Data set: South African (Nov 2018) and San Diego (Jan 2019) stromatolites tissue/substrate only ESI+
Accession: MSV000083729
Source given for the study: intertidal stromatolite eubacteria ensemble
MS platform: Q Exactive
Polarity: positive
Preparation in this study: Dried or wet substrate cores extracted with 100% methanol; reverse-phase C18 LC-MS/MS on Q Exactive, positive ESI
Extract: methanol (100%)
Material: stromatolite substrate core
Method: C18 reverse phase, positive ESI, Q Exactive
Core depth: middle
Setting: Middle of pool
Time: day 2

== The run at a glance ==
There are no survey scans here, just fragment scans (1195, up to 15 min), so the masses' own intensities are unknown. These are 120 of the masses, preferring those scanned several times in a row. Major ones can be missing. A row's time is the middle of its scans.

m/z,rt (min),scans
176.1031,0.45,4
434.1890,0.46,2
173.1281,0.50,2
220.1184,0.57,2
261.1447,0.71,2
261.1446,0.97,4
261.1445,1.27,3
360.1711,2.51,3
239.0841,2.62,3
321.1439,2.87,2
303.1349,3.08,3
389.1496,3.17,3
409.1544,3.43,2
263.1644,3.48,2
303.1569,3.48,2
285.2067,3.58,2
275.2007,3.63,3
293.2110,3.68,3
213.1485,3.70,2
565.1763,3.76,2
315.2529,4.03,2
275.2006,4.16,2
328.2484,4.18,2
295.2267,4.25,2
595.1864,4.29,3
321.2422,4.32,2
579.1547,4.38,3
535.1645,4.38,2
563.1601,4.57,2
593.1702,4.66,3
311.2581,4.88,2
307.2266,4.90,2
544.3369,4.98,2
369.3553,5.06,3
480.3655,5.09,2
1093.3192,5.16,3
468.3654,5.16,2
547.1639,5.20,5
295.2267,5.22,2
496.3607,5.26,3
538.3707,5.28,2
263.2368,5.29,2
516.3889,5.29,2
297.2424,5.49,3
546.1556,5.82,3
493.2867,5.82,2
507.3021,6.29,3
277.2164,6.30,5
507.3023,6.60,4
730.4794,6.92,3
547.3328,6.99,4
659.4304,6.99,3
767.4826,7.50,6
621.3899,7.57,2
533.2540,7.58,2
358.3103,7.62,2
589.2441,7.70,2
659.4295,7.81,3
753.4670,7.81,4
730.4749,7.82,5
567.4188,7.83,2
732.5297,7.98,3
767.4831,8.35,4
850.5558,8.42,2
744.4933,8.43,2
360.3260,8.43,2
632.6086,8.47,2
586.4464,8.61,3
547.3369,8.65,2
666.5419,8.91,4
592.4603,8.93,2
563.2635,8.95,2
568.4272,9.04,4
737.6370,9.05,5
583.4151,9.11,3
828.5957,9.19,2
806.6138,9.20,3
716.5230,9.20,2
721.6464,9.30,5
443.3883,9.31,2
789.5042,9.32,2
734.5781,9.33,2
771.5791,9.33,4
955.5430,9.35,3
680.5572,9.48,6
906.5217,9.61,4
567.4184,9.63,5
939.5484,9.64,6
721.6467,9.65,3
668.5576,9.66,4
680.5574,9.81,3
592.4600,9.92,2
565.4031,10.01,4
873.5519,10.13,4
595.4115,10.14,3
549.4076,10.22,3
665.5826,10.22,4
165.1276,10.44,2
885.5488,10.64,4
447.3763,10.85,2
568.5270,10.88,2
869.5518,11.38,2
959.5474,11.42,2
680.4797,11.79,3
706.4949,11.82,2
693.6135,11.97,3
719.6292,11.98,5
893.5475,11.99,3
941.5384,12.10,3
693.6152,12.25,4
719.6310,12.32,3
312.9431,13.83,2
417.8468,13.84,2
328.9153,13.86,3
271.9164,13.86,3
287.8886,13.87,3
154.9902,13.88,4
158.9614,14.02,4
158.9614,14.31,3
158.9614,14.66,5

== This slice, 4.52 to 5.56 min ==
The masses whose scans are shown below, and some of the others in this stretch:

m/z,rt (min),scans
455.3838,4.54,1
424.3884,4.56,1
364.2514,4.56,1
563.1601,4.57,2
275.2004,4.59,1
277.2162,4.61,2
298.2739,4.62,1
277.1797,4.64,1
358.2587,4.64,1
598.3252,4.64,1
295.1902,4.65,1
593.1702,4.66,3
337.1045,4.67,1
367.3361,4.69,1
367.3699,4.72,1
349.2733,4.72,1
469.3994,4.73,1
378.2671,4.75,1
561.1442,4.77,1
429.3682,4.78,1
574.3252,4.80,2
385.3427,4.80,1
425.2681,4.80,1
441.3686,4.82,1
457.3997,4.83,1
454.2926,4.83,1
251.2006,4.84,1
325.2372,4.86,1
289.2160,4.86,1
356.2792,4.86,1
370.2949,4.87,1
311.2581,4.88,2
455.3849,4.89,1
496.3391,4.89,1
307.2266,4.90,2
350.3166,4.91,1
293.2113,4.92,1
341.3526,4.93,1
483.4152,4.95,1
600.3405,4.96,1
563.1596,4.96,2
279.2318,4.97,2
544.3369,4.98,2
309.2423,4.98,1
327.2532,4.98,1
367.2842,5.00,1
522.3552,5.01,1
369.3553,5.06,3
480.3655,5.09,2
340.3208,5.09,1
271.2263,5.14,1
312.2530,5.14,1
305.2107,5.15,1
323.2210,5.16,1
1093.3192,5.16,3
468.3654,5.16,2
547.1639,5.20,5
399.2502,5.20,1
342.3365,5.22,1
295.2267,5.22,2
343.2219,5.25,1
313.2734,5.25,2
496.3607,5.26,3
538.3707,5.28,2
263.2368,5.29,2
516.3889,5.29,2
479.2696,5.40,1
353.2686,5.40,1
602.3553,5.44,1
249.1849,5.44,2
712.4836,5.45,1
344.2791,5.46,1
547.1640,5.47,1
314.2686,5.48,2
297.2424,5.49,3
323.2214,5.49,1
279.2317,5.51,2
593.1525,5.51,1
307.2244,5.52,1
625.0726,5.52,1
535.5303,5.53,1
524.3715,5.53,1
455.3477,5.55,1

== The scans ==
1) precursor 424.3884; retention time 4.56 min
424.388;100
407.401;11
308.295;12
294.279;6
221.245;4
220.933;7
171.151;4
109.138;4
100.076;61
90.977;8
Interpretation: Ion C25H50N3O2+, likely [M+H]+ of C25H49N3O2; structure open.
Peak assignments: 100.076: C5H10NO+ | 294.279: C19H36NO+ | 308.295: C20H38NO+ | 424.388: C25H50N3O2+ (precursor)
Chance of each structure for C25H49N3O2 [M+H]+: CCCCCCC=CCCCCCCCC(=O)NCCCCNCCCNC(C)=O (in silico) 15% | other 85%

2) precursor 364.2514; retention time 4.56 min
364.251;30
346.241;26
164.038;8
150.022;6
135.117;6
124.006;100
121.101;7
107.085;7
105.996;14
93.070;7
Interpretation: C18H38NO4S+ fits the precursor's mass; [M+H]+ of C18H37NO4S. Structure not assigned.
Peak assignments: 93.070: C7H9+ | 105.996: C2H4NO2S+ | 107.085: C8H11+ | 121.101: C9H13+ | 124.006: C2H6NO3S+ | 135.117: C10H15+ | 150.022: C4H8NO3S+ | 164.038: C5H10NO3S+ | 346.241: C18H36NO3S+ (loss of H2O) | 364.251: C18H38NO4S+ (precursor)

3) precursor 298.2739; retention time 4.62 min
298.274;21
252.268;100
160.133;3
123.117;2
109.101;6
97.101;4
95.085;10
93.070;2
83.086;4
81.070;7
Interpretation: Ion C18H36NO2+, likely [M+H]+ of C18H35NO2; structure open.
Peak assignments: 81.070: C6H9+ | 95.085: C7H11+ | 97.101: C7H13+ | 109.101: C8H13+ | 252.268: C17H34N+ (loss of CH2O2) | 298.274: C18H36NO2+ (precursor)
Chance of each structure for C18H35NO2 [M+H]+: 2-aminooctadec-9-enoic acid, CCCCCCCCC=CCCCCCCC(N)C(=O)O 41% | 6-dodecylpiperidine-2-carboxylic acid, CCCCCCCCCCCCC1CCCC(C(=O)O)N1 6% | other 53%

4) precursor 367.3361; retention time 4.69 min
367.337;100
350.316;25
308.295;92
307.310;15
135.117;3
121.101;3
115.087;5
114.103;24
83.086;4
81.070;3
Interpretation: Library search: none. No confident formula. Fragments with one fitting formula: 115.087 C5H11N2O+, 114.103 C5H12N3+.

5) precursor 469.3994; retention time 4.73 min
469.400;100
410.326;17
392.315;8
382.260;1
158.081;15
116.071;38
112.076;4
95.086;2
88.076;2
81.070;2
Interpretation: Formula C27H52N2O4 ([M+H]+), rings plus double bonds: 3. No structure assigned.
Peak assignments: 81.070: C6H9+ | 88.076: C4H10NO+ | 95.086: C7H11+ | 112.076: C6H10NO+ | 116.071: C5H10NO2+ | 158.081: C7H12NO3+ | 392.315: C24H42NO3+ | 410.326: C24H44NO4+ (loss of C3H9N) | 469.400: C27H53N2O4+ (precursor)

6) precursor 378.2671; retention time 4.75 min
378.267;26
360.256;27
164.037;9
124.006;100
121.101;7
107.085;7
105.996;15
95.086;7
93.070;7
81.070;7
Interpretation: Best ion formula, uncertain: C19H40NO4S+.
Peak assignments: 81.070: C6H9+ | 93.070: C7H9+ | 95.086: C7H11+ | 105.996: C2H4NO2S+ | 107.085: C8H11+ | 121.101: C9H13+ | 124.006: C2H6NO3S+ | 164.037: C5H10NO3S+ | 360.256: C19H38NO3S+ (loss of H2O) | 378.267: C19H40NO4S+ (precursor)

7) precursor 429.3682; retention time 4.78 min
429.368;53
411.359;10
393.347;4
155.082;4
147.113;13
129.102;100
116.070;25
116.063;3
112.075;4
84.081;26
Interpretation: Ion C24H49N2O4+, likely [M+H]+ of C24H48N2O4; structure open.
Peak assignments: 84.081: C5H10N+ | 116.070: C5H10NO2+ | 129.102: C6H13N2O+ | 147.113: C6H15N2O2+ | 155.082: C7H11N2O2+ | 411.359: C24H47N2O3+ (loss of H2O) | 429.368: C24H49N2O4+ (precursor)
Chance of each structure for C24H48N2O4 [M+H]+: CCCCCCCCCCCCCCCC(O)CC(=O)NC(CCCCN)C(=O)O (in silico) 17% | CCCCCCCCCCCCCCCCC(O)CC(=O)NC(CCCN)C(=O)O (in silico) 4% | other 79%

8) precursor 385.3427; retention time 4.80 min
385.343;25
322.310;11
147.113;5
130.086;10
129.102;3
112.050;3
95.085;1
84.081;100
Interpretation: Ion C22H45N2O3+, likely [M+H]+ of C22H44N2O3; structure open.
Peak assignments: 84.081: C5H10N+ | 130.086: C6H12NO2+ | 147.113: C6H15N2O2+ | 322.310: C21H40NO+ (loss of CH5NO2) | 385.343: C22H45N2O3+ (precursor)
Chance of each structure for C22H44N2O3 [M+H]+: 2-amino-6-(hexadecanoylamino)hexanoic acid, CCCCCCCCCCCCCCCC(=O)NCCCCC(N)C(=O)O 18% | Lys-C16:0, CCCCCCCCCCCCCCCC(=O)NC(CCCCN)C(=O)O 12% | other 70%

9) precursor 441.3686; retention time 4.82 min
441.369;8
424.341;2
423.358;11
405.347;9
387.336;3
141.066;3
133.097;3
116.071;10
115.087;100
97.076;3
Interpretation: Ion C25H49N2O4+, likely [M+H]+ of C25H48N2O4; structure open.
Peak assignments: 115.087: C5H11N2O+ | 116.071: C5H10NO2+ | 405.347: C25H45N2O2+ (loss of 2 H2O) | 423.358: C25H47N2O3+ (loss of H2O) | 441.369: C25H49N2O4+ (precursor)

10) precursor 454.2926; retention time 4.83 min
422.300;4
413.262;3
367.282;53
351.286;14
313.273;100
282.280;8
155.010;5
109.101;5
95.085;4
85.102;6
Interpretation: [M+H]+ of LPE 16:0, C21H44NO7P (rule-based lipid annotation). The spectrum gives chain length, not branching or attachment site.
Peak assignments: 85.102: C6H13+ | 95.085: C7H11+ | 109.101: C8H13+ | 155.010: C3H8O5P+ | 313.273: C19H37O3+

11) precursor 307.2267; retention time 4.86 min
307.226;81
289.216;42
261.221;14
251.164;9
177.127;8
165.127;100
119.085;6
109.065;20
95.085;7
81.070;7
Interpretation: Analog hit: FA 18:3;O | [M+H-H2O]+ | delta +30.0106 | +CH2O. (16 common, 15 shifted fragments) That gives C19H31O3+. The formula is firmer than the structure.
Peak assignments: 81.070: C6H9+ | 95.085: C7H11+ | 109.065: C7H9O+ | 119.085: C9H11+ | 165.127: C11H17O+ | 177.127: C12H17O+ | 251.164: C15H23O3+ (loss of C4H8) | 261.221: C18H29O+ (loss of CH2O2) | 289.216: C19H29O2+ (loss of H2O) | 307.226: C19H31O3+ (precursor)

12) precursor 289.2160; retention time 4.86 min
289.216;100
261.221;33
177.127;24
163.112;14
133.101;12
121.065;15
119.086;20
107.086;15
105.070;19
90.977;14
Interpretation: Ion formula C19H29O2+; adduct and structure open.
Peak assignments: 105.070: C8H9+ | 107.086: C8H11+ | 119.086: C9H11+ | 121.065: C8H9O+ | 133.101: C10H13+ | 163.112: C11H15O+ | 177.127: C12H17O+ | 261.221: C18H29O+ (loss of CO) | 289.216: C19H29O2+ (precursor)

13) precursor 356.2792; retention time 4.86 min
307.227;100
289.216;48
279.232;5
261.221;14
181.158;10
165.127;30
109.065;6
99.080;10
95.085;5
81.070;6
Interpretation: Ion formula C20H38NO4+; adduct and structure open.
Peak assignments: 81.070: C6H9+ | 95.085: C7H11+ | 99.080: C6H11O+ | 109.065: C7H9O+ | 165.127: C11H17O+ | 181.158: C12H21O+ | 261.221: C18H29O+ | 279.232: C18H31O2+ (loss of C2H7NO2) | 289.216: C19H29O2+ | 307.227: C19H31O3+

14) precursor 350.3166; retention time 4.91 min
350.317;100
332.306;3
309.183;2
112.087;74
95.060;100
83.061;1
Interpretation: Ion C21H40N3O+, likely [M+H]+ of C21H39N3O; structure open. Class: Fatty Acyls.
Peak assignments: 95.060: C5H7N2+ | 112.087: C5H10N3+ | 350.317: C21H40N3O+ (precursor)

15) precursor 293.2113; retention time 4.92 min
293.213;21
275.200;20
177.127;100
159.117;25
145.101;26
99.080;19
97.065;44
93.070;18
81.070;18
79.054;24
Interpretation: Level 3: related to FA 18:3;O, with -H2 (-2.0157 Da). 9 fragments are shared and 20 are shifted. Formula C18H28O3, [M+H]+. Treat the relationship as a lead only.
Peak assignments: 79.054: C6H7+ | 81.070: C6H9+ | 93.070: C7H9+ | 97.065: C6H9O+ | 99.080: C6H11O+ | 145.101: C11H13+ | 159.117: C12H15+ | 177.127: C12H17O+ | 275.200: C18H27O2+ (loss of H2O) | 293.213: C18H29O3+ (precursor)

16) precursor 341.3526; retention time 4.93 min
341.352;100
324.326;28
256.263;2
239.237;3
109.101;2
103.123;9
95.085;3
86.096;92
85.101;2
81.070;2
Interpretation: Ion C21H45N2O+, likely [M+H]+ of C21H44N2O; structure open. Class: Fatty Acyls.
Peak assignments: 86.096: C5H12N+ | 103.123: C5H15N2+ | 324.326: C21H42NO+ (loss of NH3) | 341.352: C21H45N2O+ (precursor)
Chance of each structure for C21H44N2O [M+H]+: N-(5-aminopentyl)hexadecanamide, CCCCCCCCCCCCCCCC(=O)NCCCCCN (in silico) 11% | other 89%

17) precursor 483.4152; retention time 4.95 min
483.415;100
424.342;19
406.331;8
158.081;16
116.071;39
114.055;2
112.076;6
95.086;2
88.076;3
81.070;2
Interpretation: Best ion formula, uncertain: C28H55N2O4+.
Peak assignments: 81.070: C6H9+ | 88.076: C4H10NO+ | 95.086: C7H11+ | 112.076: C6H10NO+ | 116.071: C5H10NO2+ | 158.081: C7H12NO3+ | 406.331: C25H44NO3+ | 424.342: C25H46NO4+ (loss of C3H9N) | 483.415: C28H55N2O4+ (precursor)

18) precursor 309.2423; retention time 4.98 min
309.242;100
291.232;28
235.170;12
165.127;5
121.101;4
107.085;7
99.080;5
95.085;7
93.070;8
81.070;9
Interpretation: Ion formula C19H33O3+; adduct and structure open.
Peak assignments: 81.070: C6H9+ | 93.070: C7H9+ | 95.085: C7H11+ | 99.080: C6H11O+ | 107.085: C8H11+ | 121.101: C9H13+ | 165.127: C11H17O+ | 235.170: C15H23O2+ (loss of C4H10O) | 291.232: C19H31O2+ (loss of H2O) | 309.242: C19H33O3+ (precursor)

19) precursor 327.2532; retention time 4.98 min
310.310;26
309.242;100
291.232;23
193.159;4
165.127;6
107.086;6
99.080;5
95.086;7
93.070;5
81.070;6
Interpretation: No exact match. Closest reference: FA 18:2;O ([M+H]+ 297.2424), shifted by +30.0106 (+CH2O). (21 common, 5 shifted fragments) Formula C19H34O4, [M+H]+. The scaffold is a hypothesis.
Peak assignments: 81.070: C6H9+ | 93.070: C7H9+ | 95.086: C7H11+ | 99.080: C6H11O+ | 107.086: C8H11+ | 165.127: C11H17O+ | 193.159: C13H21O+ | 291.232: C19H31O2+ (loss of 2 H2O) | 309.242: C19H33O3+ (loss of H2O)

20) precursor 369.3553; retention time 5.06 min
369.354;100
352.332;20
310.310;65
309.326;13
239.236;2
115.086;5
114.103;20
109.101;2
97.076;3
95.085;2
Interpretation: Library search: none. No confident formula. Fragments with one fitting formula: 115.086 C5H11N2O+, 114.103 C5H12N3+.

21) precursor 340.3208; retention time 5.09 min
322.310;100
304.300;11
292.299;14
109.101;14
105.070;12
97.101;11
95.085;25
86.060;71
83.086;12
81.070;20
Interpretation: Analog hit: SPB 17:1;O2 | [M+H]+ | delta +54.0470 | +C4H6. (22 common, 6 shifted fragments) Ion C21H42NO2+, neutral C21H41NO2. The scaffold is a hypothesis.
Peak assignments: 81.070: C6H9+ | 83.086: C6H11+ | 86.060: C4H8NO+ | 95.085: C7H11+ | 97.101: C7H13+ | 105.070: C8H9+ | 109.101: C8H13+ | 292.299: C20H38N+ (loss of CH4O2) | 304.300: C21H38N+ (loss of 2 H2O) | 322.310: C21H40NO+ (loss of H2O)

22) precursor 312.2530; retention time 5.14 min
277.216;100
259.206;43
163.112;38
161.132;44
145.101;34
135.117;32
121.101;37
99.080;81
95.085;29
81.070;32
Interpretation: Ion formula C18H34NO3+; adduct and structure open.
Peak assignments: 81.070: C6H9+ | 95.085: C7H11+ | 99.080: C6H11O+ | 121.101: C9H13+ | 135.117: C10H15+ | 145.101: C11H13+ | 161.132: C12H17+ | 163.112: C11H15O+ | 259.206: C18H27O+ (loss of 2 H2O + NH3) | 277.216: C18H29O2+ (loss of H2O + NH3)

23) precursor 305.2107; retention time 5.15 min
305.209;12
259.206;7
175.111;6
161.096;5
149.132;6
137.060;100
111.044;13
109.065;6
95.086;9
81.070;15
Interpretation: Ion formula C19H29O3+; adduct and structure open.
Peak assignments: 81.070: C6H9+ | 95.086: C7H11+ | 109.065: C7H9O+ | 111.044: C6H7O2+ | 137.060: C8H9O2+ | 149.132: C11H17+ | 161.096: C11H13O+ | 175.111: C12H15O+ | 259.206: C18H27O+ (loss of CH2O2) | 305.209: C19H29O3+ (precursor)

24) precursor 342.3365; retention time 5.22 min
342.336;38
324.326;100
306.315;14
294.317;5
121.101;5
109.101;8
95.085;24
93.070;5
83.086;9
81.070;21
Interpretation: Ion C21H44NO2+, likely [M+H]+ of C21H43NO2; structure open.
Peak assignments: 81.070: C6H9+ | 83.086: C6H11+ | 93.070: C7H9+ | 95.085: C7H11+ | 109.101: C8H13+ | 121.101: C9H13+ | 306.315: C21H40N+ (loss of 2 H2O) | 324.326: C21H42NO+ (loss of H2O) | 342.336: C21H44NO2+ (precursor)

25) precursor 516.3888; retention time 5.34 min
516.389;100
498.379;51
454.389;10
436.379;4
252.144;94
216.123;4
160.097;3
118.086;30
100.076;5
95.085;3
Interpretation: Tentatively LDGCC 18:1, CCCCCCCCC=CCCCCCCCC(=O)OCC(O)COC(OCC[N+](C)(C)C)C(=O)[O-] or a related isomer (C28H53NO7, [M+H]+).
Peak assignments: 100.076: C5H10NO+ | 118.086: C5H12NO2+ | 216.123: C10H18NO4+ | 252.144: C10H22NO6+ | 454.389: C27H52NO4+ (loss of CH2O3) | 498.379: C28H52NO6+ (loss of H2O) | 516.389: C28H54NO7+ (precursor)
Chance of each structure for C28H53NO7 [M+H]+: LDGCC 18:1, CCCCCCCCC=CCCCCCCCC(=O)OCC(O)COC(OCC[N+](C)(C)C)C(=O)[O-] 28% | other 72%

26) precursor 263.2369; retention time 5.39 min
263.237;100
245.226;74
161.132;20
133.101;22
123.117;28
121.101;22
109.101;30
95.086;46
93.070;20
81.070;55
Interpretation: Ion formula C18H31O+; adduct and structure open.
Peak assignments: 81.070: C6H9+ | 93.070: C7H9+ | 95.086: C7H11+ | 109.101: C8H13+ | 121.101: C9H13+ | 123.117: C9H15+ | 133.101: C10H13+ | 161.132: C12H17+ | 245.226: C18H29+ (loss of H2O) | 263.237: C18H31O+ (precursor)

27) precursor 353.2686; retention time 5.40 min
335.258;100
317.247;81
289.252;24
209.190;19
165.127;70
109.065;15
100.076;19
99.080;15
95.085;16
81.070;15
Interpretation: Ion C21H37O4+, likely [M+H]+ of C21H36O4; structure open.
Peak assignments: 81.070: C6H9+ | 95.085: C7H11+ | 99.080: C6H11O+ | 109.065: C7H9O+ | 165.127: C11H17O+ | 209.190: C14H25O+ | 289.252: C20H33O+ (loss of CH2O2 + H2O) | 317.247: C21H33O2+ (loss of 2 H2O) | 335.258: C21H35O3+ (loss of H2O)

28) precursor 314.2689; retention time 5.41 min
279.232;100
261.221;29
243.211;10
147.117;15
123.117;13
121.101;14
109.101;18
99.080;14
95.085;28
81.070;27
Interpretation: Ion formula C18H36NO3+; adduct and structure open.
Peak assignments: 81.070: C6H9+ | 95.085: C7H11+ | 99.080: C6H11O+ | 109.101: C8H13+ | 121.101: C9H13+ | 123.117: C9H15+ | 147.117: C11H15+ | 243.211: C18H27+ | 261.221: C18H29O+ (loss of 2 H2O + NH3) | 279.232: C18H31O2+ (loss of H2O + NH3)

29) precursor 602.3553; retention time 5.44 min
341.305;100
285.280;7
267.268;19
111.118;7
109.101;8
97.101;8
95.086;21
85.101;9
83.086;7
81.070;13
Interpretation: Tentatively the lipid SQMG 18:0 (C27H52O11S, [M+NH4]+).
Peak assignments: 81.070: C6H9+ | 83.086: C6H11+ | 85.101: C6H13+ | 95.086: C7H11+ | 97.101: C7H13+ | 109.101: C8H13+ | 111.118: C8H15+ | 267.268: C18H35O+ | 285.280: C18H37O2+ | 341.305: C21H41O3+

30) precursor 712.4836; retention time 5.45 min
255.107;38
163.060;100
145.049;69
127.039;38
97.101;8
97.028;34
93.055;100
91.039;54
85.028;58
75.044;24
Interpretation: Ion C35H70NO13+, likely [M+NH4]+ of C35H66O13; structure open.
Peak assignments: 75.044: C3H7O2+ | 85.028: C4H5O2+ | 91.039: C3H7O3+ | 93.055: C3H9O3+ | 97.028: C5H5O2+ | 97.101: C7H13+ | 127.039: C6H7O3+ | 145.049: C6H9O4+ | 163.060: C6H11O5+ | 255.107: C9H19O8+

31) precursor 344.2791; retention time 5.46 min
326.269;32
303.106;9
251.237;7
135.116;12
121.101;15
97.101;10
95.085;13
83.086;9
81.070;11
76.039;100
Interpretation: Ion formula C19H38NO4+; adduct and structure open. Class: Carboxylic acids and derivatives.
Peak assignments: 76.039: C2H6NO2+ | 81.070: C6H9+ | 83.086: C6H11+ | 95.085: C7H11+ | 97.101: C7H13+ | 121.101: C9H13+ | 135.116: C10H15+ | 251.237: C17H31O+ (loss of C2H7NO3) | 326.269: C19H36NO3+ (loss of H2O)

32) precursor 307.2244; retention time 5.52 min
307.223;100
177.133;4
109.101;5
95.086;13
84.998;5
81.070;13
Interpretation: Ion formula C17H32NaO3+; adduct and structure open. Another ion of the same compound would help confirm this.
Peak assignments: 81.070: C6H9+ | 95.086: C7H11+ | 109.101: C8H13+ | 307.223: C17H32NaO3+ (precursor)

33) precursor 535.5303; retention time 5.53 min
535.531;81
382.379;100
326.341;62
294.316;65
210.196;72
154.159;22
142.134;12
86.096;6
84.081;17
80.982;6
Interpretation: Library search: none. Candidate ion formulas, none certain: C33H67N4O+ 0.62. The first would be C33H66N4O as [M+H]+. Assuming C33H67N4O+: fragment formulas: 382.379 C23H48N3O+, 326.341 C21H44NO+, 294.316 C20H40N+, 210.196 C12H24N3+, 154.159 C10H20N+, 142.134 C7H16N3+, 86.096 C5H12N+, 84.081 C5H10N+.

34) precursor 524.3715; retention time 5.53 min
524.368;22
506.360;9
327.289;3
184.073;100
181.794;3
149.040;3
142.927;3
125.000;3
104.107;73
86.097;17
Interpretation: lysophosphatidylcholine; LPC 18:0; C26H54NO7P; [M+H]+. Branching and the place of the chain on the backbone are not determined.
Peak assignments: 86.097: C5H12N+ | 104.107: C5H14NO+ | 184.073: C5H15NO4P+ | 506.360: C26H53NO6P+ (loss of H2O) | 524.368: C26H55NO7P+ (precursor)

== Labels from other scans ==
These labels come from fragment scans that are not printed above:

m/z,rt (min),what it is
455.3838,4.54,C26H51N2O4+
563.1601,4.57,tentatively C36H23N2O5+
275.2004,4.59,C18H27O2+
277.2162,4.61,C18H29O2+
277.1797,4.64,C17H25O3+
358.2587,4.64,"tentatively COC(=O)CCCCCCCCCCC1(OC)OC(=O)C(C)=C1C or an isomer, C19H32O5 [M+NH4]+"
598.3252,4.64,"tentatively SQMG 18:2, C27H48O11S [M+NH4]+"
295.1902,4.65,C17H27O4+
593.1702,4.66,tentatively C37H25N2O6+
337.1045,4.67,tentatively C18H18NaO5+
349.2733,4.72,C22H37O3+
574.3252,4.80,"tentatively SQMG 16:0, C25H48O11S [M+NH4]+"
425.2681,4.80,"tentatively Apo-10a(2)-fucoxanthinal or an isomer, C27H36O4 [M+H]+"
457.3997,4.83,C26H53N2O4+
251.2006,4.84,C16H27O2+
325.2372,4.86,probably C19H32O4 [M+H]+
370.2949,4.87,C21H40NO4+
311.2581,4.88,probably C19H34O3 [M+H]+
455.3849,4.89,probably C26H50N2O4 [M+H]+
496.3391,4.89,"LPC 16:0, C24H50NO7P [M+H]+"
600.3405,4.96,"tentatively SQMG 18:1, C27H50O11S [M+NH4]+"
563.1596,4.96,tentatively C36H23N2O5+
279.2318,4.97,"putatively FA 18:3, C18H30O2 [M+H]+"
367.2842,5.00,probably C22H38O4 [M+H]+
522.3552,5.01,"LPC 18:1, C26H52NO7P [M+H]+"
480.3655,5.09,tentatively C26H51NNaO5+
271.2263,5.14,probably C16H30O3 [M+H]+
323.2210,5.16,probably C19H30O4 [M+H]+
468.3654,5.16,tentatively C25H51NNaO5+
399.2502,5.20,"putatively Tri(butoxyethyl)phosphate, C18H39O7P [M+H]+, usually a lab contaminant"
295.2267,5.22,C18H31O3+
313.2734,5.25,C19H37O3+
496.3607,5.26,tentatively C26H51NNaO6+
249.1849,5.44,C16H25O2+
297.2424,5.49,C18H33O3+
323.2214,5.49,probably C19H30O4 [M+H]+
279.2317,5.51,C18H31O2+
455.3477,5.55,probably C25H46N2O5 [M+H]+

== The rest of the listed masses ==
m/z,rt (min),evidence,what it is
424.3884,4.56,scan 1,probably C25H49N3O2 [M+H]+
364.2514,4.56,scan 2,probably C18H37NO4S [M+H]+
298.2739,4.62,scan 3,probably C18H35NO2 [M+H]+
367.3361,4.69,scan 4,unassigned
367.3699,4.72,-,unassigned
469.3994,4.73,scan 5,probably C27H52N2O4 [M+H]+
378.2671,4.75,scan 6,tentatively C19H40NO4S+
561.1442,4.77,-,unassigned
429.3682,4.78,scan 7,probably C24H48N2O4 [M+H]+
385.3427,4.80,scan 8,probably C22H44N2O3 [M+H]+
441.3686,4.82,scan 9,probably C25H48N2O4 [M+H]+
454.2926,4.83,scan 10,"LPE 16:0, C21H44NO7P [M+H]+"
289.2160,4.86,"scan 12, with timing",probably [M+H-2H2O]+ of the molecule that gives 325.2372 (C19H32O4)
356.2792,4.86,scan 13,C20H38NO4+
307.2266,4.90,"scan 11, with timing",probably [M+H-H2O]+ of the molecule that gives 325.2372 (C19H32O4)
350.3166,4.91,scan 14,probably C21H39N3O [M+H]+
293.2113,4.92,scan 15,probably C18H28O3 [M+H]+
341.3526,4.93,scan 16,probably C21H44N2O [M+H]+
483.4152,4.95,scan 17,tentatively C28H55N2O4+
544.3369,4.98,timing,probably [M+Na]+ of the molecule that gives 522.3552 (LPC 18:1)
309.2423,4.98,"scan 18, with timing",probably [M+H-H2O]+ of the molecule that gives 327.2532 (C19H34O4)
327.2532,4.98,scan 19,probably C19H34O4 [M+H]+
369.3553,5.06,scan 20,unassigned
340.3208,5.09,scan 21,probably C21H41NO2 [M+H]+
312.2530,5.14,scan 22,C18H34NO3+
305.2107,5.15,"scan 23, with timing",probably [M+H-H2O]+ of the molecule that gives 323.2210 (C19H30O4)
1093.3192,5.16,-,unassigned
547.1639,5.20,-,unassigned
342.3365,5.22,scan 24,probably C21H43NO2 [M+H]+
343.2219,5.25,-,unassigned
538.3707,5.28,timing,probably [M+Na]+ of the molecule that gives 516.3889 (tentatively LDGCC 18:1 or an isomer)
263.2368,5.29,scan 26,C18H31O+
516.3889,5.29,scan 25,"tentatively LDGCC 18:1 or an isomer, C28H53NO7 [M+H]+"
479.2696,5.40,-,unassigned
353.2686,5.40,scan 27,probably C21H36O4 [M+H]+
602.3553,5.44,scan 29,"tentatively SQMG 18:0, C27H52O11S [M+NH4]+"
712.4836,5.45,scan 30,probably C35H66O13 [M+NH4]+
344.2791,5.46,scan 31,C19H38NO4+
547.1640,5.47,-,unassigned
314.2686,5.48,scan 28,C18H36NO3+
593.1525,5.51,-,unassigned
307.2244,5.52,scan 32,probably C17H32NaO3+
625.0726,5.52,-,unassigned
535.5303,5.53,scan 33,unassigned
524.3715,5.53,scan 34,"LPC 18:0, C26H54NO7P [M+H]+"

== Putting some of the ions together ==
- At 4.86 min, 3 masses probably come from one molecule, C19H32O4: 325.2372 [M+H]+, 307.2266 [M+H-H2O]+ and 289.2160 [M+H-2H2O]+.
- At 4.98 min, 2 masses probably come from one molecule, C19H34O4: 327.2532 [M+H]+ and 309.2423 [M+H-H2O]+.
- At 5.01 min, 2 masses probably come from one molecule, LPC 18:1 (C26H52NO7P): 522.3552 [M+H]+ and 544.3369 [M+Na]+.
- At 5.16 min, 2 masses probably come from one molecule, C19H30O4: 323.2210 [M+H]+ and 305.2107 [M+H-H2O]+.
- At 5.29 min, 2 masses probably come from one molecule, tentatively LDGCC 18:1 or an isomer (C28H53NO7): 516.3889 [M+H]+ and 538.3707 [M+Na]+.